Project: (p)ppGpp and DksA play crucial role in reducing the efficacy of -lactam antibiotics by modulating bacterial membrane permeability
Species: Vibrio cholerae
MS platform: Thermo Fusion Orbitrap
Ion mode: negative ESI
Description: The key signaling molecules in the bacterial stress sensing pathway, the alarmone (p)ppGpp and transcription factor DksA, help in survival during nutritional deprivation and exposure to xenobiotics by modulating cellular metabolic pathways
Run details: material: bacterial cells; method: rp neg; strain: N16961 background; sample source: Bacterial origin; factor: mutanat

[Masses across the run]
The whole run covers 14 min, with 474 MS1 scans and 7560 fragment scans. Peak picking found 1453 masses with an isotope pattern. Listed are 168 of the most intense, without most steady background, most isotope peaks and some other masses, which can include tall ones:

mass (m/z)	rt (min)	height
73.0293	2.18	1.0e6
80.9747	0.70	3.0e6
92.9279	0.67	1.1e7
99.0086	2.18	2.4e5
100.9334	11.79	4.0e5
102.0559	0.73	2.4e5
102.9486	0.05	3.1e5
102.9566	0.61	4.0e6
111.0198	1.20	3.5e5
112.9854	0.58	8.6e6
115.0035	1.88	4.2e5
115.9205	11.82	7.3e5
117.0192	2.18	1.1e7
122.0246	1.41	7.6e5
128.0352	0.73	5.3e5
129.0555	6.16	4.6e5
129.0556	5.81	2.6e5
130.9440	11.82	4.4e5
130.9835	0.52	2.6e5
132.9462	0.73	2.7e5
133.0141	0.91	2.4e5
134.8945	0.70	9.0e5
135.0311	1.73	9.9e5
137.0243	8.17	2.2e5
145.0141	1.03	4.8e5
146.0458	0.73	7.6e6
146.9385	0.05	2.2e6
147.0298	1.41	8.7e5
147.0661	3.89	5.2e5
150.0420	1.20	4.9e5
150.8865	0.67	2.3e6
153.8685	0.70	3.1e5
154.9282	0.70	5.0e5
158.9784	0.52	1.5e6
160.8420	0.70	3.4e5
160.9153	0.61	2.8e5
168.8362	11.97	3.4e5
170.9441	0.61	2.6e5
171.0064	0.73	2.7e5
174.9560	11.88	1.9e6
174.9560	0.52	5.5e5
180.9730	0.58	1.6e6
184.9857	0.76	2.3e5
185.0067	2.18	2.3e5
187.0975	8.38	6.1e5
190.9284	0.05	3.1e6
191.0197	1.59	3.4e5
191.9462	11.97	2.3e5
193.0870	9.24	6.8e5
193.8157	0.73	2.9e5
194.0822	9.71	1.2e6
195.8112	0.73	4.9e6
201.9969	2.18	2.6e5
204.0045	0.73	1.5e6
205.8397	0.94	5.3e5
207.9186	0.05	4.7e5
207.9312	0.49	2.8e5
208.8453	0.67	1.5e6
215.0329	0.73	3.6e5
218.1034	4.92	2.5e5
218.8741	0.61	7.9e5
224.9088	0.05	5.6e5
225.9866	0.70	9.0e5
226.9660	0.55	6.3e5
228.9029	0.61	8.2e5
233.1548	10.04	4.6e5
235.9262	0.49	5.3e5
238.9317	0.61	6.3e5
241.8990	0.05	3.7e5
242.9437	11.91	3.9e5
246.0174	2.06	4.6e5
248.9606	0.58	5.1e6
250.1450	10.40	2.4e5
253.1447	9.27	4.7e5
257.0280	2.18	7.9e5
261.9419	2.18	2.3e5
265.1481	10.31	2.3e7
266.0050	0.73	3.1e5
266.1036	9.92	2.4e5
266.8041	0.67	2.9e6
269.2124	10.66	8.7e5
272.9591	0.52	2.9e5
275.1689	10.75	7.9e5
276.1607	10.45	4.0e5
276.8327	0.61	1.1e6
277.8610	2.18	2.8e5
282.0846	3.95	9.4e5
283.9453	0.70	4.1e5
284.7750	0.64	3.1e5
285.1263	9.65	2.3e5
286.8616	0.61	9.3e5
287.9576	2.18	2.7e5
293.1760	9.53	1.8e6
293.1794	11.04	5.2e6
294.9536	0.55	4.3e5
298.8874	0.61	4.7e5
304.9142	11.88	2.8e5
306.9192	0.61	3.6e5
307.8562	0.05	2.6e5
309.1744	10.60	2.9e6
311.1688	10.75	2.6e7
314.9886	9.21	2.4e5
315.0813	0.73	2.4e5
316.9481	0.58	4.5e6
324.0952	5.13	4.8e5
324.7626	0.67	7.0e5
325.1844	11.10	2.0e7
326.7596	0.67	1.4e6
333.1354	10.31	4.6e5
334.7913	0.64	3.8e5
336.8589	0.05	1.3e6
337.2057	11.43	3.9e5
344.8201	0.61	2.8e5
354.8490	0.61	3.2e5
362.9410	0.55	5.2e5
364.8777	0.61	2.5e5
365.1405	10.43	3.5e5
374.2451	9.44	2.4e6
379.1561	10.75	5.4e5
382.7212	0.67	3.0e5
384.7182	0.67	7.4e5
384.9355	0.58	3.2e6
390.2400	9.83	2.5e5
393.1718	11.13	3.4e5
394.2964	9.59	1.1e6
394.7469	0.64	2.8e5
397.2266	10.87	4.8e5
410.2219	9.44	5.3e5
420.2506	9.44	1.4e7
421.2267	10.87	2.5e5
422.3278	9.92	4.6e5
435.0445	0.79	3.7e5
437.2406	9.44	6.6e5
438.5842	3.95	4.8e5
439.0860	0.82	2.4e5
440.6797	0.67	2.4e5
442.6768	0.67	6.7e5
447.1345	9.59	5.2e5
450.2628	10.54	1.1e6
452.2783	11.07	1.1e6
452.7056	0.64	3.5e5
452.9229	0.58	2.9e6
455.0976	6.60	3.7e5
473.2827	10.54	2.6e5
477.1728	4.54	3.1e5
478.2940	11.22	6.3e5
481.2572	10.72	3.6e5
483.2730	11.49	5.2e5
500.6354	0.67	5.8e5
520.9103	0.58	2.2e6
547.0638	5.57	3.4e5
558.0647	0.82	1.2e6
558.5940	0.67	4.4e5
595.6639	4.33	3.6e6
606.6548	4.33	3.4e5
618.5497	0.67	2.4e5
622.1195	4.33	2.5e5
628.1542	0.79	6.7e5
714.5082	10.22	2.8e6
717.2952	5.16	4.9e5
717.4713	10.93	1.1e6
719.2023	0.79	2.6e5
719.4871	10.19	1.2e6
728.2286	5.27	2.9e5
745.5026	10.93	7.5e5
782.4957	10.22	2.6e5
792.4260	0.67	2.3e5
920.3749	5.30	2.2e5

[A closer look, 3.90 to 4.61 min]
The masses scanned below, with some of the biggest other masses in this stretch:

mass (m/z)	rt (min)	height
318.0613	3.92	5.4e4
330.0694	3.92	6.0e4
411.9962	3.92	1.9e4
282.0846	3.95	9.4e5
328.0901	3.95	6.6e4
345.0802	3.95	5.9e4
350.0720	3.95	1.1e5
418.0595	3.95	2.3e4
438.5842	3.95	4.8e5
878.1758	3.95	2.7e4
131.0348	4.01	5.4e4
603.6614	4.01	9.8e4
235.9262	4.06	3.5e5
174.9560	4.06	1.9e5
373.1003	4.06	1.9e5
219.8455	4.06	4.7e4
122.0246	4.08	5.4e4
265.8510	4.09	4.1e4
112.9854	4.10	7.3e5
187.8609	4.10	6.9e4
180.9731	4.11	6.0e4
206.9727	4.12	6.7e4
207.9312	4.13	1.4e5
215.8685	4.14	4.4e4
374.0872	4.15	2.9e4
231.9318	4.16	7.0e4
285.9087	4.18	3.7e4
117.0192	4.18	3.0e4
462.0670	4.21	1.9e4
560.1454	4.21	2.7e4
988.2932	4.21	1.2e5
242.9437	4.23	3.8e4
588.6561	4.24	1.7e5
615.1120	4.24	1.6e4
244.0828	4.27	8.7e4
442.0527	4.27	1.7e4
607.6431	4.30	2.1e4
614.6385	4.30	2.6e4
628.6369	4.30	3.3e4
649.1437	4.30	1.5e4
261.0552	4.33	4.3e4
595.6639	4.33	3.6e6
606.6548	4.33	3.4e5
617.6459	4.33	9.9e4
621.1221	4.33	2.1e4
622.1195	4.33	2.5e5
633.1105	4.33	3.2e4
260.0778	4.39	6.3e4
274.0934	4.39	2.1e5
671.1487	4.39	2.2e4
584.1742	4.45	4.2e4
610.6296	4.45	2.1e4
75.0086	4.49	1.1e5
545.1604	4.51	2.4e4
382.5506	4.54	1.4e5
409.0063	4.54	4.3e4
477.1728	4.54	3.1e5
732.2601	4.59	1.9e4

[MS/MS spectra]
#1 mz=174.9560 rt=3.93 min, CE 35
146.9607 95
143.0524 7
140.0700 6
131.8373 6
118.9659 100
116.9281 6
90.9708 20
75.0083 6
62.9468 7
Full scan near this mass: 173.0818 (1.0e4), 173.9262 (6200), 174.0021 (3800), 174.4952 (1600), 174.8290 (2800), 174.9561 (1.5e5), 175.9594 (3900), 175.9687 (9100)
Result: Probably not a sample metabolite as such: calcium adduct ion, CaC3H3O6-. Estimated probability 0.89.

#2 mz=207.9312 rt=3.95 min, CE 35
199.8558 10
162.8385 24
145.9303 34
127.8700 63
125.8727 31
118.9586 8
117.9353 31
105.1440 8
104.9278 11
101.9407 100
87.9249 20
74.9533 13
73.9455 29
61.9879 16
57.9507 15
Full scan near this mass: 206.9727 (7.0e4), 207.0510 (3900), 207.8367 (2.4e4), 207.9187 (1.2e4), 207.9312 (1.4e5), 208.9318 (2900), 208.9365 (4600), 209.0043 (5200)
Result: Reads as inorganic or metal-containing ion. Estimated probability 0.80.

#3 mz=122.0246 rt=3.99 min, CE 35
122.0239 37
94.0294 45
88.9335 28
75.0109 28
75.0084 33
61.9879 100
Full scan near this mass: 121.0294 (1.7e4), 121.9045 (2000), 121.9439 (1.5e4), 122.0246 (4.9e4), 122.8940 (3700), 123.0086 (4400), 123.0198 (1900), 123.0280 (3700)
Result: Ion formula C6H4NO2-; adduct and structure open. A better scan would help confirm this. Some main peaks are unassigned, so the spectrum may be mixed.

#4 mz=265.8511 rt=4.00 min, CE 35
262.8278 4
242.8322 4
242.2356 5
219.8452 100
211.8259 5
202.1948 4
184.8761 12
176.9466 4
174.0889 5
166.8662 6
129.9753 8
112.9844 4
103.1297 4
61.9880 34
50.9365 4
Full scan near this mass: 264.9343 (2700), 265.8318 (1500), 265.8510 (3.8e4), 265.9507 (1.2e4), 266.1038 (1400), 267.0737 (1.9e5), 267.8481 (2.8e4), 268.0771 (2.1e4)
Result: Reads as inorganic or metal-containing ion. Estimated probability 0.80.

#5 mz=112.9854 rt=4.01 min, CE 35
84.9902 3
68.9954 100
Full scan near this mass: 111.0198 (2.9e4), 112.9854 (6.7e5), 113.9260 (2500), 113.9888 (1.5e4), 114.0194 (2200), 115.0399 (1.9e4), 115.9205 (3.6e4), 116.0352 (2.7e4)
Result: [M-H]- of C2HF3O2, probably Trifluoroacetic acid, O=C(O)C(F)(F)F. Estimated probability 0.82. Likely class: Carboxylic acids and derivatives.
Possible structures for C2HF3O2 [M-H]- (probability): 0.82 Trifluoroacetic acid, O=C(O)C(F)(F)F; 0.18 other
Peak assignments: m/z 68.9954 CF3- (CO2 lost)

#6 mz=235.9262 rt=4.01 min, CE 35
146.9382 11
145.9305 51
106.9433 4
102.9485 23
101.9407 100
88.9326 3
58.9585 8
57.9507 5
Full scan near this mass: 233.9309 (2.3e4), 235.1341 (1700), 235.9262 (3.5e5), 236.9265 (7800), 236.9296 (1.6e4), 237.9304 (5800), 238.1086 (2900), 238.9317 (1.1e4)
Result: Reads as inorganic or metal-containing ion. Estimated probability 0.80.

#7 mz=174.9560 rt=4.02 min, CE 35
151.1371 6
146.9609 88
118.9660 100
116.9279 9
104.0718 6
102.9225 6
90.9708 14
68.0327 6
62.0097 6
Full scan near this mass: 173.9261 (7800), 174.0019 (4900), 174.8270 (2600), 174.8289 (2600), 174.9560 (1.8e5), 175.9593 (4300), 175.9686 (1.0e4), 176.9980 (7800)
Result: Probably not a sample metabolite as such: calcium adduct ion, CaC3H3O6-. Estimated probability 0.89.

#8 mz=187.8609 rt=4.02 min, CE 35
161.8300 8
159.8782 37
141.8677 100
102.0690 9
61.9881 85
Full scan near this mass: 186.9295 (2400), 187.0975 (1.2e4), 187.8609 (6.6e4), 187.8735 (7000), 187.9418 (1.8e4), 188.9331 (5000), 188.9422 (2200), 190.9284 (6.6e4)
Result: Reads as inorganic or metal-containing ion. Estimated probability 0.80.

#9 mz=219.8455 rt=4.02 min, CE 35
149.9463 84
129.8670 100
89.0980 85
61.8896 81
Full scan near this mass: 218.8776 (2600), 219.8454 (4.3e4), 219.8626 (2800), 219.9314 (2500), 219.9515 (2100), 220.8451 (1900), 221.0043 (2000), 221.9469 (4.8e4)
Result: Reads as inorganic or metal-containing ion. Estimated probability 0.65.

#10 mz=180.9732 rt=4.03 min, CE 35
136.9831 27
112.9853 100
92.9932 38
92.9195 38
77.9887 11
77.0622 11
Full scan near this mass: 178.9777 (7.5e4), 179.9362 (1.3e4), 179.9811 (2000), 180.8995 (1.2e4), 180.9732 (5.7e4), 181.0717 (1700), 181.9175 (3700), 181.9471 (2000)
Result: [M-H+HCOONa]- of C2HF3O2, probably Trifluoroacetic acid, O=C(O)C(F)(F)F. Estimated probability 0.73. Likely class: Carboxylic acids and derivatives. This ion alone may not settle the call.
Peak assignments: m/z 112.9853 C2F3O2- (CHNaO2 lost); m/z 136.9831 C2HF3NaO2- (CO2 lost)

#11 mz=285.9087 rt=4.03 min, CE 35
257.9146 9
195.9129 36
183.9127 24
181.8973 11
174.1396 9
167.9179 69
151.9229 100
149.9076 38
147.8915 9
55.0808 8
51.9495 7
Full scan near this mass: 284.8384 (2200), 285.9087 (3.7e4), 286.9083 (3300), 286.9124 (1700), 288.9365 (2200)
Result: Reads as inorganic or metal-containing ion. Estimated probability 0.80.

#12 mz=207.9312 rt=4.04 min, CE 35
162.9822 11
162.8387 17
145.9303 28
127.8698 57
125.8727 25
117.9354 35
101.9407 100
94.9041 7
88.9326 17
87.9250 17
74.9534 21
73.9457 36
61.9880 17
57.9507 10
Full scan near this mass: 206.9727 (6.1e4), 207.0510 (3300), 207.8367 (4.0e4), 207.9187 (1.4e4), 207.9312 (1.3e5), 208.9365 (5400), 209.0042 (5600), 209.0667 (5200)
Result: Reads as inorganic or metal-containing ion. Estimated probability 0.80.

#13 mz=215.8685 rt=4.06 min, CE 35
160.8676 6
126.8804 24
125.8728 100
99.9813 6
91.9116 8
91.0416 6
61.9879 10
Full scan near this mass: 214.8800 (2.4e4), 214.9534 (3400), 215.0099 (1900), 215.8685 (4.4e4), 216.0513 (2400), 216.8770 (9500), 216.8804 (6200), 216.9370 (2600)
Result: Reads as inorganic or metal-containing ion. Estimated probability 0.80.

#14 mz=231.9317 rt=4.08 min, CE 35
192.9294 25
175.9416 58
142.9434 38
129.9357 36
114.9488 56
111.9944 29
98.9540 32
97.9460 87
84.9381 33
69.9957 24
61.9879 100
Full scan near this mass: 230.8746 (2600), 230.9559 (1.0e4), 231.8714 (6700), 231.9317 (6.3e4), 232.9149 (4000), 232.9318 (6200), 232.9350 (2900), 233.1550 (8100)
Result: Reads as inorganic or metal-containing ion. Estimated probability 0.80.

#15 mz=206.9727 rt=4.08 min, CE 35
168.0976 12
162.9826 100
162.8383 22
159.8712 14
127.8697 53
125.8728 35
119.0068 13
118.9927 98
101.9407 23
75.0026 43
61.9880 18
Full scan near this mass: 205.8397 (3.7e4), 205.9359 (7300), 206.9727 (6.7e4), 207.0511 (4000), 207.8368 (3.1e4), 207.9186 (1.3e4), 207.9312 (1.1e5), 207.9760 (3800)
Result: Reads as inorganic or metal-containing ion. Estimated probability 0.80.

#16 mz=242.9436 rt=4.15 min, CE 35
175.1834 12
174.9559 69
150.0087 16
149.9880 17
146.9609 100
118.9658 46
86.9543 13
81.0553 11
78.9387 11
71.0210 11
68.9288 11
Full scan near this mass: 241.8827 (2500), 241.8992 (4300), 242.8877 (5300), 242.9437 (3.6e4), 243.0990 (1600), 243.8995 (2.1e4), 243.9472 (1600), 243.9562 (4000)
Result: Reads as inorganic or metal-containing ion. Estimated probability 0.80.

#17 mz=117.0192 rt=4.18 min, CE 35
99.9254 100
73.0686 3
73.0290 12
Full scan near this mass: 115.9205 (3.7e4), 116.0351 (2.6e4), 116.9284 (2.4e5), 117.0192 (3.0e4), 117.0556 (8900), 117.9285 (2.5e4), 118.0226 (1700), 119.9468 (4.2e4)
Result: Reads as inorganic or metal-containing ion. Estimated probability 0.65. The spectrum may be mixed.

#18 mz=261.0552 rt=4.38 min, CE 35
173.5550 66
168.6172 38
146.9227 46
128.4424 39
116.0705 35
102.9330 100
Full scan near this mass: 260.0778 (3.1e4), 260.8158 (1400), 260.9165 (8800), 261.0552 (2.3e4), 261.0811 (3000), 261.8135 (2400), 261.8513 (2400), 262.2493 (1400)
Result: Ion formula C9H13N2O5S-; adduct and structure open. A better scan would help confirm this. Some main peaks are unassigned, so the spectrum may be mixed.

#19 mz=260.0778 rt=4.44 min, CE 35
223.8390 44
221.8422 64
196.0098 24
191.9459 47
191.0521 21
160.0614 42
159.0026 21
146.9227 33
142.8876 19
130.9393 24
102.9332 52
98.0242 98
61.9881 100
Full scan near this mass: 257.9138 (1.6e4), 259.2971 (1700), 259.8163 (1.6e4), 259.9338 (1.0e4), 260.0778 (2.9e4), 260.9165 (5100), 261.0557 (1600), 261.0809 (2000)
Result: Ion formula C10H14NO7-; adduct and structure open. Some main peaks are unassigned, so the spectrum may be mixed.

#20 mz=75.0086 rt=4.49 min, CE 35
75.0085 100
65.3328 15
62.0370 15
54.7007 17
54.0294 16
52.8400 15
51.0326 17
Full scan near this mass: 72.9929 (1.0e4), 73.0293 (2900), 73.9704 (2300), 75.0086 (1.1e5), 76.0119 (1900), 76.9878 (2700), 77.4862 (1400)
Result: Ion formula C2H3O3-; adduct and structure open. A better scan would help confirm this.

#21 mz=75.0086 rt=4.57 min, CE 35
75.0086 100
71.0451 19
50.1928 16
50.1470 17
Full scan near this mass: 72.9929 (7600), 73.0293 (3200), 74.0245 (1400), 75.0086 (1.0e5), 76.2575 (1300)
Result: Ion formula C2H3O3-; adduct and structure open. A better scan would help confirm this.

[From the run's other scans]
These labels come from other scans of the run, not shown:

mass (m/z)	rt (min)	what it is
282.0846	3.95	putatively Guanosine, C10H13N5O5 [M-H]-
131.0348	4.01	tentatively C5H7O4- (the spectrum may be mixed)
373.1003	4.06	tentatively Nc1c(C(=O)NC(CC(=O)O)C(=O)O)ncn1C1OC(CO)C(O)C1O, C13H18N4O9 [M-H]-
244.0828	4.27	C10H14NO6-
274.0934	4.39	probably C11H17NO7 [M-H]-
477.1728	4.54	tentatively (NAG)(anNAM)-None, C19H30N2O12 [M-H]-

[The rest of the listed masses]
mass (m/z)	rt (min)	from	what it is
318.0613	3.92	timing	probably [M+Cl]- of the molecule that gives 282.0846 (putatively Guanosine)
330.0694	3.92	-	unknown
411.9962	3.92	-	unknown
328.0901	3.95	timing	probably [M+HCOO]- of the molecule that gives 282.0846 (putatively Guanosine)
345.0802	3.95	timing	probably [M+NO3]- of the molecule that gives 282.0846 (putatively Guanosine)
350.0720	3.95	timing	probably [M-H+HCOONa]- of the molecule that gives 282.0846 (putatively Guanosine)
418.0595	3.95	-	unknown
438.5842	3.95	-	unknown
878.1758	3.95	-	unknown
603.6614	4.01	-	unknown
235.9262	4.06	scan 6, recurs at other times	probably an inorganic or metal-containing ion (perhaps background, or a peak's tail)
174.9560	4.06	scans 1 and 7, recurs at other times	probably a calcium adduct ion (perhaps background, or a peak's tail)
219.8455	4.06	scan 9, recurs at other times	probably an inorganic or metal-containing ion (perhaps background, or a peak's tail)
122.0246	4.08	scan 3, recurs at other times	probably C6H4NO2- (the spectrum may be mixed) (perhaps background, or a peak's tail)
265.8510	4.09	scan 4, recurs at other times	probably an inorganic or metal-containing ion (perhaps background, or a peak's tail)
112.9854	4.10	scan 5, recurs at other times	likely Trifluoroacetic acid, C2HF3O2 [M-H]-, usually a lab contaminant (perhaps background, or a peak's tail)
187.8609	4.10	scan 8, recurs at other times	probably an inorganic or metal-containing ion (perhaps background, or a peak's tail)
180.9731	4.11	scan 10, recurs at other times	likely Trifluoroacetic acid, C2HF3O2 [M-H+HCOONa]-, usually a lab contaminant (perhaps background, or a peak's tail)
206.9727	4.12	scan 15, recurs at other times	probably an inorganic or metal-containing ion (perhaps background, or a peak's tail)
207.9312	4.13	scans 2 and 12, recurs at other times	probably an inorganic or metal-containing ion (perhaps background, or a peak's tail)
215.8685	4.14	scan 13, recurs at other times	probably an inorganic or metal-containing ion (perhaps background, or a peak's tail)
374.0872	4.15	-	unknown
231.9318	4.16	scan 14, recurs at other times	probably an inorganic or metal-containing ion (perhaps background, or a peak's tail)
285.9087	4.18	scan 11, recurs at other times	probably an inorganic or metal-containing ion (perhaps background, or a peak's tail)
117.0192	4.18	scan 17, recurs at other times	probably an inorganic or metal-containing ion (perhaps background, or a peak's tail)
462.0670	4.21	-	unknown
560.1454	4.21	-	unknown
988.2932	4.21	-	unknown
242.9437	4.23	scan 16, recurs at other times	probably an inorganic or metal-containing ion (perhaps background, or a peak's tail)
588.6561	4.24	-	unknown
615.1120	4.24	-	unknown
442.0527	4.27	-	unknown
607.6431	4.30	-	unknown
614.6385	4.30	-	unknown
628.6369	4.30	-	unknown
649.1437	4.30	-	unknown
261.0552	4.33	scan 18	probably C9H13N2O5S- (the spectrum may be mixed)
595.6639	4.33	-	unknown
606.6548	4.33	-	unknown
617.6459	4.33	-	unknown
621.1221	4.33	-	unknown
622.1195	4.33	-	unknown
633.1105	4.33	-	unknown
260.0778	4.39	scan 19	probably C10H14NO7- (the spectrum may be mixed)
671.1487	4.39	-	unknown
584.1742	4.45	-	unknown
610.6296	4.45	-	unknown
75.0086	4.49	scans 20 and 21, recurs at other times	probably C2H3O3- (perhaps background, or a peak's tail)
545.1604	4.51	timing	probably [M-H+HCOONa]- of the molecule that gives 477.1728 (tentatively (NAG)(anNAM)-None)
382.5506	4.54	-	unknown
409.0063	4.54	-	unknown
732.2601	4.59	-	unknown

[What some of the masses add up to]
- At 3.95 min, 5 masses probably come from one molecule, putatively Guanosine (C10H13N5O5): 282.0846 [M-H]-, 328.0901 [M+HCOO]-, 318.0613 [M+Cl]-, 345.0802 [M+NO3]- and 350.0720 [M-H+HCOONa]-.
- At 4.54 min, 2 masses probably come from one molecule, tentatively (NAG)(anNAM)-None (C19H30N2O12): 477.1728 [M-H]- and 545.1604 [M-H+HCOONa]-.